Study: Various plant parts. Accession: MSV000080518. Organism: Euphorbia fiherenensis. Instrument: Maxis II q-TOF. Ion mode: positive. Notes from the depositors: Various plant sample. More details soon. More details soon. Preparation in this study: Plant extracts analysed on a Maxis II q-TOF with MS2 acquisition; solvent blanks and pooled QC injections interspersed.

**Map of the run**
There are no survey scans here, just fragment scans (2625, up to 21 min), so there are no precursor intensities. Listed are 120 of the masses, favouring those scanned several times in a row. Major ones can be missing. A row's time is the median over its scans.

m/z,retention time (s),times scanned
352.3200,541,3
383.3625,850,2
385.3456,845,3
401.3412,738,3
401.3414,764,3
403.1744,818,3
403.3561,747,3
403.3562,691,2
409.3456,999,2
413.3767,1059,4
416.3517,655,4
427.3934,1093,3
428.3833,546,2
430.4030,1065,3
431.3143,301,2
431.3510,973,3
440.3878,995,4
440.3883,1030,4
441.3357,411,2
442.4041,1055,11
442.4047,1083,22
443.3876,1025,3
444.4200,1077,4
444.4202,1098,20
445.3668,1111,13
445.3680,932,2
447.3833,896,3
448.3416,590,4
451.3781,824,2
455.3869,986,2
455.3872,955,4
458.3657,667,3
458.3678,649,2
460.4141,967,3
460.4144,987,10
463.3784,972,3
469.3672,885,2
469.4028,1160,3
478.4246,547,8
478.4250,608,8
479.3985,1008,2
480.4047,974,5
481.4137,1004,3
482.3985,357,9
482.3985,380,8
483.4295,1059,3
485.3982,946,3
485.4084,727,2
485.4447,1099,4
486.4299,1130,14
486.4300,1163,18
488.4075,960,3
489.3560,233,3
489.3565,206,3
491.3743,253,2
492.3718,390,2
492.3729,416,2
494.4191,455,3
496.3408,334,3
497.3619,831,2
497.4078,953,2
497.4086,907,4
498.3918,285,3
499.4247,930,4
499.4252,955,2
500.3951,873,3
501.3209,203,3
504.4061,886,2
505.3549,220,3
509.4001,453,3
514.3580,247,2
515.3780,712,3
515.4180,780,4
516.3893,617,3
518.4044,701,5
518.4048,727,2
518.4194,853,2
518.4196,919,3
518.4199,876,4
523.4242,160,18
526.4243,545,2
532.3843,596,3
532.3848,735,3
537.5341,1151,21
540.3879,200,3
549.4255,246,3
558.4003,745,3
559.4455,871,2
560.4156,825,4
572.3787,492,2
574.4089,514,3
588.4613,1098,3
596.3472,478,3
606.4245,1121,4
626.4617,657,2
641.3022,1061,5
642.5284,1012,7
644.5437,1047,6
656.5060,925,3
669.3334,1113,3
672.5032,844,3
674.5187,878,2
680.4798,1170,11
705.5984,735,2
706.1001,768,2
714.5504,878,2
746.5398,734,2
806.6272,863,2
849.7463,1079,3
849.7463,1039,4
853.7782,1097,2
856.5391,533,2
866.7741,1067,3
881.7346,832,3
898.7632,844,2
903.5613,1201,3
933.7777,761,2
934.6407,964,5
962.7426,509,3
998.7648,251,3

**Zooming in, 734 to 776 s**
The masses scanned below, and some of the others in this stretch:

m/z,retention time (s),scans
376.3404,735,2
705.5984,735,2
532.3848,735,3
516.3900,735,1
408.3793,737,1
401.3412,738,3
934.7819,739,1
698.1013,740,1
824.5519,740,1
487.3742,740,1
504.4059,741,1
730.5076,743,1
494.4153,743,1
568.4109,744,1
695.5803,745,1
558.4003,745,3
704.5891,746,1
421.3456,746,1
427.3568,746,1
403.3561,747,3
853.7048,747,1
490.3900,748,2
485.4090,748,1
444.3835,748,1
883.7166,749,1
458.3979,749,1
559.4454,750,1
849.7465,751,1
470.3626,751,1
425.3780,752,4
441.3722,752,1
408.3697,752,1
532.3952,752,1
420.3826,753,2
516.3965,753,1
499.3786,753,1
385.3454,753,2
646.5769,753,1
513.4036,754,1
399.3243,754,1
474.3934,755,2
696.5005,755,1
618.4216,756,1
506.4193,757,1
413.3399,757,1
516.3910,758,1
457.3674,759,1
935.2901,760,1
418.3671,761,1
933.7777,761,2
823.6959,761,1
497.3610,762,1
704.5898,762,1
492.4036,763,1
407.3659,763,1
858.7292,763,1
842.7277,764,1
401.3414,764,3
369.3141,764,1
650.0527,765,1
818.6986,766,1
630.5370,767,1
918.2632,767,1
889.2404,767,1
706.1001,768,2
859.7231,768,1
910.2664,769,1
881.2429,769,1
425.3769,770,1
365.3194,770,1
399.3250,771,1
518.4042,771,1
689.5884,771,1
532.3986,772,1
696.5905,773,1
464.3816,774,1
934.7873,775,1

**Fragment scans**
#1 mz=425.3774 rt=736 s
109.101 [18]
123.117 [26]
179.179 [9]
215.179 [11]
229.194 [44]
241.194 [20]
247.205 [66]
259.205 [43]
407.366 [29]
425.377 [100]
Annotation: Ion formula C30H49O+; adduct and structure open. Estimated probability 1.00.
Assigned peaks: 109.101: C8H13+; 179.179: C13H23+; 215.179: C16H23+; 229.194: C17H25+ loss of C13H24O; 241.194: C18H25+ loss of C12H24O; 247.205: C17H27O+ loss of C13H22; 259.205: C18H27O+ loss of C12H22; 407.366: C30H47+ loss of H2O; 425.377: C30H49O+ (precursor)

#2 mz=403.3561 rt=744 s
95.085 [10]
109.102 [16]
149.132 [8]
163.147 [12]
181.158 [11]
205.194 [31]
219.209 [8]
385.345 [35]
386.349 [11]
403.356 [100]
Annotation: Ion C27H47O2+, likely [M+H]+ of C27H46O2; structure open. Estimated probability 0.86.
Assigned peaks: 95.085: C7H11+; 109.102: C8H13+; 181.158: C12H21O+; 205.194: C15H25+ loss of C12H22O2; 219.209: C16H27+ loss of C11H20O2; 385.345: C27H45O+ loss of H2O; 403.356: C27H47O2+ (precursor)

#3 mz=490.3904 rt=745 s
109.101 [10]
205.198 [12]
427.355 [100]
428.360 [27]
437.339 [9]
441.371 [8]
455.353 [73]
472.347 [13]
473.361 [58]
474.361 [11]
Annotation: Ion C30H52NO4+, likely [M+NH4]+ of C30H48O4; structure open. Estimated probability 0.96.
Assigned peaks: 109.101: C8H13+; 427.355: C29H47O2+ loss of CH5NO2; 437.339: C30H45O2+ loss of 2 H2O + NH3; 455.353: C30H47O3+ loss of H2O + NH3; 473.361: C30H49O4+ loss of NH3; 474.361: C29H48NO4+ loss of CH4

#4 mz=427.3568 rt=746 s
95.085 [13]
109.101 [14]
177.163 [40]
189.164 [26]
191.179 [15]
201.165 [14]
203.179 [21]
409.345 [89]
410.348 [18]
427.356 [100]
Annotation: Ion formula C29H47O2+; adduct and structure open. Estimated probability 1.00.
Assigned peaks: 95.085: C7H11+; 109.101: C8H13+; 201.165: C15H21+; 409.345: C29H45O+ loss of H2O; 427.356: C29H47O2+ (precursor)

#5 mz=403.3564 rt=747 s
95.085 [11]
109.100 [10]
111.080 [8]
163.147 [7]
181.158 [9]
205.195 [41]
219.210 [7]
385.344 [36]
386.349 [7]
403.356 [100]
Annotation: Ion C27H47O2+, likely [M+H]+ of C27H46O2; structure open. Estimated probability 0.87.
Assigned peaks: 95.085: C7H11+; 109.100: C8H13+; 111.080: C7H11O+; 181.158: C12H21O+; 205.195: C15H25+ loss of C12H22O2; 219.210: C16H27+ loss of C11H20O2; 385.344: C27H45O+ loss of H2O; 403.356: C27H47O2+ (precursor)

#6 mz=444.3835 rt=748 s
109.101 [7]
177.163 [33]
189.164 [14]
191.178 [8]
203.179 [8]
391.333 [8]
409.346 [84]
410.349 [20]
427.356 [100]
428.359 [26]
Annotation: Ion formula C29H50NO2+; adduct and structure open. Estimated probability 1.00.
Assigned peaks: 109.101: C8H13+; 391.333: C29H43+ loss of 2 H2O + NH3; 409.346: C29H45O+ loss of H2O + NH3; 427.356: C29H47O2+ loss of NH3

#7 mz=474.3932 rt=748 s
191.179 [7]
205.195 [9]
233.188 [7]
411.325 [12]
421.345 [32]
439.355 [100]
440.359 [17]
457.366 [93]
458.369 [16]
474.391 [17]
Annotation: Ion C30H52NO3+, likely [M+NH4]+ of C30H48O3; structure open. Estimated probability 0.97.
Assigned peaks: 205.195: C15H25+; 233.188: C16H25O+; 411.325: C28H43O2+; 421.345: C30H45O+ loss of 2 H2O + NH3; 439.355: C30H47O2+ loss of H2O + NH3; 457.366: C30H49O3+ loss of NH3; 474.391: C30H52NO3+ (precursor)

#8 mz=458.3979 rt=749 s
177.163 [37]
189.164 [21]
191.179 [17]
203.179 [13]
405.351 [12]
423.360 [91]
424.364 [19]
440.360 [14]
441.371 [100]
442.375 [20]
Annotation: Ion formula C30H52NO2+; adduct and structure open. Estimated probability 1.00.
Assigned peaks: 405.351: C30H45+ loss of 2 H2O + NH3; 423.360: C30H47O+ loss of H2O + NH3; 441.371: C30H49O2+ loss of NH3

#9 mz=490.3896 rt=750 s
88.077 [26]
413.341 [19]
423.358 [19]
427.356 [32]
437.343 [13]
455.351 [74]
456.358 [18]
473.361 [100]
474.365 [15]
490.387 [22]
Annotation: Tentative composition C30H52NO4+. Estimated probability 0.85.
Assigned peaks: 88.077: C4H10NO+; 413.341: C28H45O2+ loss of C2H7NO2; 427.356: C29H47O2+ loss of CH5NO2; 437.343: C30H45O2+ loss of 2 H2O + NH3; 455.351: C30H47O3+ loss of H2O + NH3; 473.361: C30H49O4+ loss of NH3; 490.387: C30H52NO4+ (precursor)

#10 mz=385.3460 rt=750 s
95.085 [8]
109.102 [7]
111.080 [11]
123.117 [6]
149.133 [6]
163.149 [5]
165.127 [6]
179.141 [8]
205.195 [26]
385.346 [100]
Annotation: Ion C27H45O+, likely [M+H]+ of C27H44O; structure open. Estimated probability 0.71.
Assigned peaks: 95.085: C7H11+; 109.102: C8H13+; 111.080: C7H11O+; 165.127: C11H17O+; 179.141: C12H19O+; 205.195: C15H25+ loss of C12H20O; 385.346: C27H45O+ (precursor)

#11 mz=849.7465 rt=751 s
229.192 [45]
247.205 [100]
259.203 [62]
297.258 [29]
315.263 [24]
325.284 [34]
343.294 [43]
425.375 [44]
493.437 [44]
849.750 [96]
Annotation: No annotation.

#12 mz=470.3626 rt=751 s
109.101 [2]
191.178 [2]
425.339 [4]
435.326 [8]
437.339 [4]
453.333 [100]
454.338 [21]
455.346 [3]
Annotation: Ion C30H48NO3+, likely [M+NH4]+ of C30H44O3; structure open. Estimated probability 0.94.
Assigned peaks: 425.339: C29H45O2+ loss of CH3NO; 435.326: C30H43O2+ loss of H2O + NH3; 453.333: C30H45O3+ loss of NH3

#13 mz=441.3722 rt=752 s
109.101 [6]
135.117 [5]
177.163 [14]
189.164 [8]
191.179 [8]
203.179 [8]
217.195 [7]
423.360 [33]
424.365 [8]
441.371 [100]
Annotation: Ion formula C30H49O2+; adduct and structure open. Estimated probability 1.00.
Assigned peaks: 109.101: C8H13+; 217.195: C16H25+; 423.360: C30H47O+ loss of H2O; 441.371: C30H49O2+ (precursor)

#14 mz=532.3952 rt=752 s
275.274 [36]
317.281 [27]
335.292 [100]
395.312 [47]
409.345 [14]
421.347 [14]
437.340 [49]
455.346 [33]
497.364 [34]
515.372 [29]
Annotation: Ion C32H54NO5+, likely [M+NH4]+ of C32H50O5; structure open. This scan alone may not settle the call. Estimated probability 0.87.
Assigned peaks: 275.274: C20H35+; 317.281: C22H37O+; 335.292: C22H39O2+ loss of C10H15NO3; 395.312: C24H43O4+ loss of C8H11NO; 409.345: C29H45O+ loss of C3H9NO4; 421.347: C30H45O+; 437.340: C30H45O2+; 497.364: C32H49O4+ loss of H2O + NH3; 515.372: C32H51O5+ loss of NH3
Possible structures for C32H50O5 [M+NH4]+ (probability): CC(=O)OC1CCC2(C)C3=C(C(=O)CC2C1(C)C)C1(C)CCC(C(C)CC=CC(C)(C)OO)C1(C)CC3 (in silico) 10%; CC(=O)OC1CCC2(C)C(CCC3(C)C2C(=O)C=C2C3(C)CCC3(C)CCC(C)(C)CC23OO)C1(C)C 4%; other 86%

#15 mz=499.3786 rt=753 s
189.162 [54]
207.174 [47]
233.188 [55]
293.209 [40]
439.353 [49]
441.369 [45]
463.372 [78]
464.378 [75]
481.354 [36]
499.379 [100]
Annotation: Tentative composition C32H51O4+. Estimated probability 0.67.
Assigned peaks: 207.174: C14H23O+; 233.188: C16H25O+; 293.209: C18H29O3+; 439.353: C30H47O2+ loss of C2H4O2; 441.369: C30H49O2+ loss of C2H2O2; 499.379: C32H51O4+ (precursor)

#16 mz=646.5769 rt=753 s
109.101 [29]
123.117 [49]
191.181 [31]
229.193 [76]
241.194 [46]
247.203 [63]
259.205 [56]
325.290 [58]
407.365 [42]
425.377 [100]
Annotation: Not annotated.

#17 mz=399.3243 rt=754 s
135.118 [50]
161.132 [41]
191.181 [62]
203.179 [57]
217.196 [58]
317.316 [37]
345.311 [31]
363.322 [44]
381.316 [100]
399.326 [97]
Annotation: Tentative composition C27H43O2+. Estimated probability 0.84.
Assigned peaks: 217.196: C16H25+ loss of C11H18O2; 317.316: C23H41+ loss of C4H2O2; 345.311: C24H41O+ loss of C3H2O; 381.316: C27H41O+ loss of H2O; 399.326: C27H43O2+ (precursor)

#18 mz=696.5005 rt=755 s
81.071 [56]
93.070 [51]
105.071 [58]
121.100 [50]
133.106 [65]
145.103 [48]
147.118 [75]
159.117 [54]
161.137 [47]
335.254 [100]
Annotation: Low-mass fragments fit 93.070 C7H9+, 81.071 C6H9+.

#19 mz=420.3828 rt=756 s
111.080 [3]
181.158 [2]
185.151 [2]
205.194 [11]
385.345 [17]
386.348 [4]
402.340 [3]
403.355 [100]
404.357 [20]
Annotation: Ion C27H50NO2+, likely [M+NH4]+ of C27H46O2; structure open. Estimated probability 0.88.
Assigned peaks: 205.194: C15H25+; 385.345: C27H45O+ loss of H2O + NH3; 403.355: C27H47O2+ loss of NH3

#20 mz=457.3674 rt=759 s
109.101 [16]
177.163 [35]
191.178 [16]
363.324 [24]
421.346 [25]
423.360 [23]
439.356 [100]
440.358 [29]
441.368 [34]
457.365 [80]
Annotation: Ion formula C30H49O3+; adduct and structure open. Estimated probability 1.00.
Assigned peaks: 109.101: C8H13+; 363.324: C24H43O2+ loss of C6H6O; 421.346: C30H45O+ loss of 2 H2O; 439.356: C30H47O2+ loss of H2O; 457.365: C30H49O3+ (precursor)

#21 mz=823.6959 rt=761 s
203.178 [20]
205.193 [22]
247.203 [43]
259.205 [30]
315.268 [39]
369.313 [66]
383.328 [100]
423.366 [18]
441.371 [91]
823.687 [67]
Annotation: No annotation.

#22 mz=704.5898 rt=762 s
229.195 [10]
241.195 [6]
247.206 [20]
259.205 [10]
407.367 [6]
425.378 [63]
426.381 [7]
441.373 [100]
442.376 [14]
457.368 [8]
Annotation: Tentative formulas, best first: C47H78NO3+ 0.08.

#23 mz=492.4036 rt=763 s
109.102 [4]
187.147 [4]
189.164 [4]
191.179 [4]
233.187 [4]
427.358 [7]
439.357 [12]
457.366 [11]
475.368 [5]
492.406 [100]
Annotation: Tentative composition C30H54NO4+. Estimated probability 0.55.
Assigned peaks: 109.102: C8H13+; 187.147: C14H19+; 233.187: C16H25O+; 427.358: C29H47O2+; 439.357: C30H47O2+ loss of 2 H2O + NH3; 457.366: C30H49O3+ loss of H2O + NH3; 492.406: C30H54NO4+ (precursor)

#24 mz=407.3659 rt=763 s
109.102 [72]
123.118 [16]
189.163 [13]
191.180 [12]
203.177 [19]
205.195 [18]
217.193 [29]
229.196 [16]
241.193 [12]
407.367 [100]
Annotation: Ion formula C30H47+; adduct and structure open. Estimated probability 0.96.
Assigned peaks: 109.102: C8H13+; 205.195: C15H25+; 217.193: C16H25+ loss of C14H22; 229.196: C17H25+ loss of C13H22; 241.193: C18H25+ loss of C12H22; 407.367: C30H47+ (precursor)
Possible structures for C30H50O2 [M+H-2H2O]+ (probability): Betulin, C=C(C)C1CCC2(CO)CCC3(C)C(CCC4C5(C)CCC(O)C(C)(C)C5CCC43C)C12 13%; other 87%

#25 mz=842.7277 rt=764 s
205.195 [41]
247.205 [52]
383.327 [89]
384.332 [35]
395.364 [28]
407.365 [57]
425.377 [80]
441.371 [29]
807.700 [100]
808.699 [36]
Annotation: No confident match or formula.

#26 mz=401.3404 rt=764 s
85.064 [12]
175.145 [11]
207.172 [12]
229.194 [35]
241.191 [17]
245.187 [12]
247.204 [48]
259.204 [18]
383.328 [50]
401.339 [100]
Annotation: Ion formula C27H45O2+; adduct and structure open. Estimated probability 0.99.
Assigned peaks: 85.064: C5H9O+; 207.172: C14H23O+ loss of C13H22O; 229.194: C17H25+ loss of C10H20O2; 245.187: C17H25O+ loss of C10H20O; 247.204: C17H27O+ loss of C10H18O; 259.204: C18H27O+ loss of C9H18O; 383.328: C27H43O+ loss of H2O; 401.339: C27H45O2+ (precursor)

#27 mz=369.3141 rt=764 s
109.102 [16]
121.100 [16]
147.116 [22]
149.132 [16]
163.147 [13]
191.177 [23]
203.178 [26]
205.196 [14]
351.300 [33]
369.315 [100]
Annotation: Tentative composition C26H41O+. Estimated probability 0.84.
Assigned peaks: 109.102: C8H13+; 147.116: C11H15+; 205.196: C15H25+ loss of C11H16O; 351.300: C26H39+ loss of H2O; 369.315: C26H41O+ (precursor)

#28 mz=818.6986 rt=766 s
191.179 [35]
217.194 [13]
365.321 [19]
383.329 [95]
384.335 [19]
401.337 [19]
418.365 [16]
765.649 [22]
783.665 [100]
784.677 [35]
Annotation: Losses from the precursor: H2O + NH3 to 783.665.

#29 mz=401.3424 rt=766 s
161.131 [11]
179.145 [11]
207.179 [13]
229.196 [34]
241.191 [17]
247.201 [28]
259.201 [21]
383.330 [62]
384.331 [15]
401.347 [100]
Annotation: Losses from the precursor: H2O to 383.330.

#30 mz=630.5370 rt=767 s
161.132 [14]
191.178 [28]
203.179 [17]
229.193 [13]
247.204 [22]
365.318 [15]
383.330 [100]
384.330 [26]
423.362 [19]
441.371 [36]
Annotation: Not annotated.

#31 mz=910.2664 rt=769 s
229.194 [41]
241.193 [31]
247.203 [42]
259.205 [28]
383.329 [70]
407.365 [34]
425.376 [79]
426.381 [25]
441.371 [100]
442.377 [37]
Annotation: No annotation.

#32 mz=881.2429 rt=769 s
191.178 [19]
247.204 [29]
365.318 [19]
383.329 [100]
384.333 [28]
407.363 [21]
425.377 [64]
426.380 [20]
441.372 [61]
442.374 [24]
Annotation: Unknown.

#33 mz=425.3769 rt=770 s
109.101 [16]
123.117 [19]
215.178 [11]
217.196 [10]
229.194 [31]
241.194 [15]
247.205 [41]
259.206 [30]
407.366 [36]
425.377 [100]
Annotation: Ion formula C30H49O+; adduct and structure open. Estimated probability 1.00.
Assigned peaks: 109.101: C8H13+; 215.178: C16H23+; 217.196: C16H25+; 229.194: C17H25+ loss of C13H24O; 241.194: C18H25+ loss of C12H24O; 247.205: C17H27O+ loss of C13H22; 259.206: C18H27O+ loss of C12H22; 407.366: C30H47+ loss of H2O; 425.377: C30H49O+ (precursor)

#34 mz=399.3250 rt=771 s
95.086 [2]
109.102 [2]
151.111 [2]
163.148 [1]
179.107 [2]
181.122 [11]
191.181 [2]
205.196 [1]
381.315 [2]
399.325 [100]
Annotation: Tentative composition C27H43O2+. Estimated probability 0.80.
Assigned peaks: 95.086: C7H11+; 109.102: C8H13+; 151.111: C10H15O+; 179.107: C11H15O2+; 181.122: C11H17O2+; 205.196: C15H25+ loss of C12H18O2; 381.315: C27H41O+ loss of H2O; 399.325: C27H43O2+ (precursor)

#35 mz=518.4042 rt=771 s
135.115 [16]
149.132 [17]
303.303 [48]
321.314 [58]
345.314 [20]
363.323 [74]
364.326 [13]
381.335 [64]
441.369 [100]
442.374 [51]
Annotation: Not annotated.

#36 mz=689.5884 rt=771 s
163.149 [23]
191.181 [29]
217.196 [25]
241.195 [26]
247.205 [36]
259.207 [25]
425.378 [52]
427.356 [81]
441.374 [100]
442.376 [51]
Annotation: Tentative composition C47H77O3+. Estimated probability 0.56.
Assigned peaks: 217.196: C16H25+; 241.195: C18H25+; 247.205: C17H27O+; 259.207: C18H27O+; 425.378: C30H49O+; 427.356: C29H47O2+; 441.374: C30H49O2+

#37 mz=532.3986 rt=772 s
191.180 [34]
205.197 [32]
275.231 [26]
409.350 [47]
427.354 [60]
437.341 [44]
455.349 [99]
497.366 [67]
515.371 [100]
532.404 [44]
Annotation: Tentative composition C32H54NO5+. Estimated probability 0.79.
Assigned peaks: 409.350: C29H45O+ loss of C3H9NO4; 427.354: C29H47O2+ loss of C3H7NO3; 437.341: C30H45O2+; 455.349: C30H47O3+ loss of C2H7NO2; 497.366: C32H49O4+ loss of H2O + NH3; 515.371: C32H51O5+ loss of NH3; 532.404: C32H54NO5+ (precursor)

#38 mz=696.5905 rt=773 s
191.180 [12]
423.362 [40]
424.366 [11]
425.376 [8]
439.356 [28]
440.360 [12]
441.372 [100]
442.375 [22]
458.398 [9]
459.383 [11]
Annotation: Tentative composition C45H78NO4+. Estimated probability 0.63.
Assigned peaks: 423.362: C30H47O+; 425.376: C30H49O+; 439.356: C30H47O2+; 441.372: C30H49O2+; 458.398: C30H52NO2+; 459.383: C30H51O3+

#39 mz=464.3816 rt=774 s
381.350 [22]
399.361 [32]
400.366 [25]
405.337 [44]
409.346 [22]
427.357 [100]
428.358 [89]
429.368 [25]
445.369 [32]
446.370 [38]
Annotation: Losses from the precursor: H2O to 446.370, 2 H2O to 428.358, CH2O2 + H2O to 400.366. Tentative formulas, best first: C27H50N3O3+ 0.72. If right, neutral C27H49N3O3, [M+H]+. Under C27H50N3O3+: fragments: 446.370 C27H48N3O2+, 428.358 C27H46N3O+, 405.337 C26H45O3+, 400.366 C26H46N3+, 381.350 C23H45N2O2+.

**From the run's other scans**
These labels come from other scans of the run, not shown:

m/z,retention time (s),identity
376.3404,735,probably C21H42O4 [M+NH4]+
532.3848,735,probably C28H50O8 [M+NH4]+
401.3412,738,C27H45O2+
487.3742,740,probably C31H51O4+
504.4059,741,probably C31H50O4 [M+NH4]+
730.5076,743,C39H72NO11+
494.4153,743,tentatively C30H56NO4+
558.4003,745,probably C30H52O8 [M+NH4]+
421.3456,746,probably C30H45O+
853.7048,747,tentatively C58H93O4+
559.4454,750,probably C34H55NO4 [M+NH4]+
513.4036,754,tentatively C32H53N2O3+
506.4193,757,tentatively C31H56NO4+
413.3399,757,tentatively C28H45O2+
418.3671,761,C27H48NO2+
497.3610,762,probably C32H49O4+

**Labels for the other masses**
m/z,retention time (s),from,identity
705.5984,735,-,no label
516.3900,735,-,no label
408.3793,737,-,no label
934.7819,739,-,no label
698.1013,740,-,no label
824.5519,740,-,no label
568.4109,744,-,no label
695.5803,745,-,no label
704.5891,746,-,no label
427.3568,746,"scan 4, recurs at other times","C29H47O2+ (perhaps background, or a peak's tail)"
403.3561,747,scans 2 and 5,probably C27H46O2 [M+H]+
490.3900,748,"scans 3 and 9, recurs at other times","probably C30H48O4 [M+NH4]+ (perhaps background, or a peak's tail)"
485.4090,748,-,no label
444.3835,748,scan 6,C29H50NO2+
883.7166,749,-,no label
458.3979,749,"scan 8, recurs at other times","C30H52NO2+ (perhaps background, or a peak's tail)"
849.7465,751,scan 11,no label
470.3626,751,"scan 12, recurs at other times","probably C30H44O3 [M+NH4]+ (perhaps background, or a peak's tail)"
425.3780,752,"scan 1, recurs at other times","C30H49O+ (perhaps background, or a peak's tail)"
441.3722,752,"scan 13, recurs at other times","C30H49O2+ (perhaps background, or a peak's tail)"
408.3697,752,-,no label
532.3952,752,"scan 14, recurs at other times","probably C32H50O5 [M+NH4]+ (perhaps background, or a peak's tail)"
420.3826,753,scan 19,probably C27H46O2 [M+NH4]+
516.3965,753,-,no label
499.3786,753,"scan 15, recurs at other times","tentatively C32H51O4+ (perhaps background, or a peak's tail)"
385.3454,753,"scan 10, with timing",probably [M+H-H2O]+ of the molecule that gives 420.3826 (C27H46O2)
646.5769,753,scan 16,no label
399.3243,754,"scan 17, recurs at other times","tentatively C27H43O2+ (perhaps background, or a peak's tail)"
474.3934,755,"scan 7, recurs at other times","probably C30H48O3 [M+NH4]+ (perhaps background, or a peak's tail)"
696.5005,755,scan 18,no label
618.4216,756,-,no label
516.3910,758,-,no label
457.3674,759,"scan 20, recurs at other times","C30H49O3+ (perhaps background, or a peak's tail)"
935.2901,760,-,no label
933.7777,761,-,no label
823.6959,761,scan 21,no label
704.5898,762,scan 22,no label
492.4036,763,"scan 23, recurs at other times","tentatively C30H54NO4+ (perhaps background, or a peak's tail)"
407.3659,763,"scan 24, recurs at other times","C30H47+ (perhaps background, or a peak's tail)"
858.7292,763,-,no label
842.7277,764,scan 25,no label
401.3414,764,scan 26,C27H45O2+
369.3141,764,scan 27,tentatively C26H41O+
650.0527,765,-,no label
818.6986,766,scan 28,no label
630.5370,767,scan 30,no label
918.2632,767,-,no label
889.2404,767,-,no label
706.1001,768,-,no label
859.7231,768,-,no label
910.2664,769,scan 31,no label
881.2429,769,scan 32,no label
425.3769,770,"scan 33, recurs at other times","C30H49O+ (perhaps background, or a peak's tail)"
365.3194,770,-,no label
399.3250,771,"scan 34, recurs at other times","tentatively C27H43O2+ (perhaps background, or a peak's tail)"
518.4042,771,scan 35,no label
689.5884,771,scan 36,tentatively C47H77O3+
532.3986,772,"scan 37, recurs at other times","tentatively C32H54NO5+ (perhaps background, or a peak's tail)"
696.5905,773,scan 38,tentatively C45H78NO4+
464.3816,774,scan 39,no label
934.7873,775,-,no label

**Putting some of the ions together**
- At 753 s, 2 masses probably come from one molecule, C27H46O2: 420.3826 [M+NH4]+ and 385.3454 [M+H-H2O]+.